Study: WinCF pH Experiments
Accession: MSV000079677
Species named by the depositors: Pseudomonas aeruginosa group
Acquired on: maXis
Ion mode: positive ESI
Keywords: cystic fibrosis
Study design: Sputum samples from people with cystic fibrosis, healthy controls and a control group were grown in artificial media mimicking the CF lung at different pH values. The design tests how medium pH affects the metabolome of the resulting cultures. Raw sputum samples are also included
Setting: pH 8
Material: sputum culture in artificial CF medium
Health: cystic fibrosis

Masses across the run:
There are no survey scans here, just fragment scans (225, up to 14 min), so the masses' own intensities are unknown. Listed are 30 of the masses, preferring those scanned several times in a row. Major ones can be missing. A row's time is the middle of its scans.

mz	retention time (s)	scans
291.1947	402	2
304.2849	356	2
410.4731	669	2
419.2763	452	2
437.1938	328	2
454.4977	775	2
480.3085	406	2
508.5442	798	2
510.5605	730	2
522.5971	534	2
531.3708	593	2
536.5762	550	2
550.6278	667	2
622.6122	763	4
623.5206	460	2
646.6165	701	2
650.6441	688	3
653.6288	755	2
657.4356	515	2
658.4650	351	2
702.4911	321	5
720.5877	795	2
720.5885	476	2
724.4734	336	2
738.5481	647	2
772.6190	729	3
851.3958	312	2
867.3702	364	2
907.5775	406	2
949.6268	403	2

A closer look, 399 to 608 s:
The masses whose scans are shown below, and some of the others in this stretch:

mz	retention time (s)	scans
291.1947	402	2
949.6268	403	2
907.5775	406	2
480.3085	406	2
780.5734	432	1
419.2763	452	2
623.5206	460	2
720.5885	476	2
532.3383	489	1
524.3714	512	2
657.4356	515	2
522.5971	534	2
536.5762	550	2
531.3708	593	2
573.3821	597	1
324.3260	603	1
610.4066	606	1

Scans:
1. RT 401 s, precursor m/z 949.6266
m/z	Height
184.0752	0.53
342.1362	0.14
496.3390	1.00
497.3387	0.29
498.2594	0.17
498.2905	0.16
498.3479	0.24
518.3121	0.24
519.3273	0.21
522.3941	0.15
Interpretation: Formula: undetermined. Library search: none.

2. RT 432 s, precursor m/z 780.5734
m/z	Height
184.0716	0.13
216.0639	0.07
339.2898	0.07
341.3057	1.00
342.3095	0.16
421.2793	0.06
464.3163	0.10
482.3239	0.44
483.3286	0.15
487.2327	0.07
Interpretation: Best ion formula, uncertain: C41H83NO10P+. Estimated probability 0.57.
Annotated peaks:
339.2898 C21H39O3+
341.3057 C21H41O3+
482.3239 C23H49NO7P+

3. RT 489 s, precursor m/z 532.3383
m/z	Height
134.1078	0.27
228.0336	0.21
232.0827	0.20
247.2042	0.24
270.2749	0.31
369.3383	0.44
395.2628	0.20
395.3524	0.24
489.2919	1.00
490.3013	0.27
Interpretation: Tentatively the lipid LPE 20:0 (C25H52NO7P, [M+Na]+). Another ion of the same compound would help confirm this. Estimated probability 0.53.
Annotated peaks:
134.1078 C10H14+•
369.3383 C23H45O3+
489.2919 C23H47NaO7P+

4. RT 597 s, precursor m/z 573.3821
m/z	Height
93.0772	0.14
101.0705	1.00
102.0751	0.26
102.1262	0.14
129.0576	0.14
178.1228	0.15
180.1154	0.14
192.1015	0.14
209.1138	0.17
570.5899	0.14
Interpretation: Low-mass fragments fit 101.0705 C4H9N2O+. Formula: undetermined. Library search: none.

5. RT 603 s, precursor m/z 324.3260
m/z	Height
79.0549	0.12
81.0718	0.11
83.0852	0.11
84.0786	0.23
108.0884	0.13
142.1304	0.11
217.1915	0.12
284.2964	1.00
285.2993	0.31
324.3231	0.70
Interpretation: Low-mass fragments fit 83.0852 C6H11+, 79.0549 C6H7+. Formula: undetermined. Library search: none.

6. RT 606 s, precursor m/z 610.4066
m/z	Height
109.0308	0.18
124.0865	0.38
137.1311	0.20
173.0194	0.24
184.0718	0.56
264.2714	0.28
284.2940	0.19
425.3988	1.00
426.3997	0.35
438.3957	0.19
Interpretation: Best ion formula, uncertain: C30H61NO9P+.

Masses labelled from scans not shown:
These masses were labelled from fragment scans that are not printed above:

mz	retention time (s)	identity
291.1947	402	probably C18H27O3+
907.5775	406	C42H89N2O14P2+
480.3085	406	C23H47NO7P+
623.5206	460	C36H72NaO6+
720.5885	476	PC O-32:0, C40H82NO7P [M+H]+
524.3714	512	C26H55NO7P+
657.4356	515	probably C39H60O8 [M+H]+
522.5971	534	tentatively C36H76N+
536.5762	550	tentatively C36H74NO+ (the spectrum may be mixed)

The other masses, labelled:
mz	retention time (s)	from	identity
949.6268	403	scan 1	unassigned
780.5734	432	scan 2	tentatively C41H83NO10P+
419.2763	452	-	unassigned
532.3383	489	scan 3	tentatively LPE 20:0, C25H52NO7P [M+Na]+
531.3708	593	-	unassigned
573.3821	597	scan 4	unassigned
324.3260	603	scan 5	unassigned
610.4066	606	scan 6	tentatively C30H61NO9P+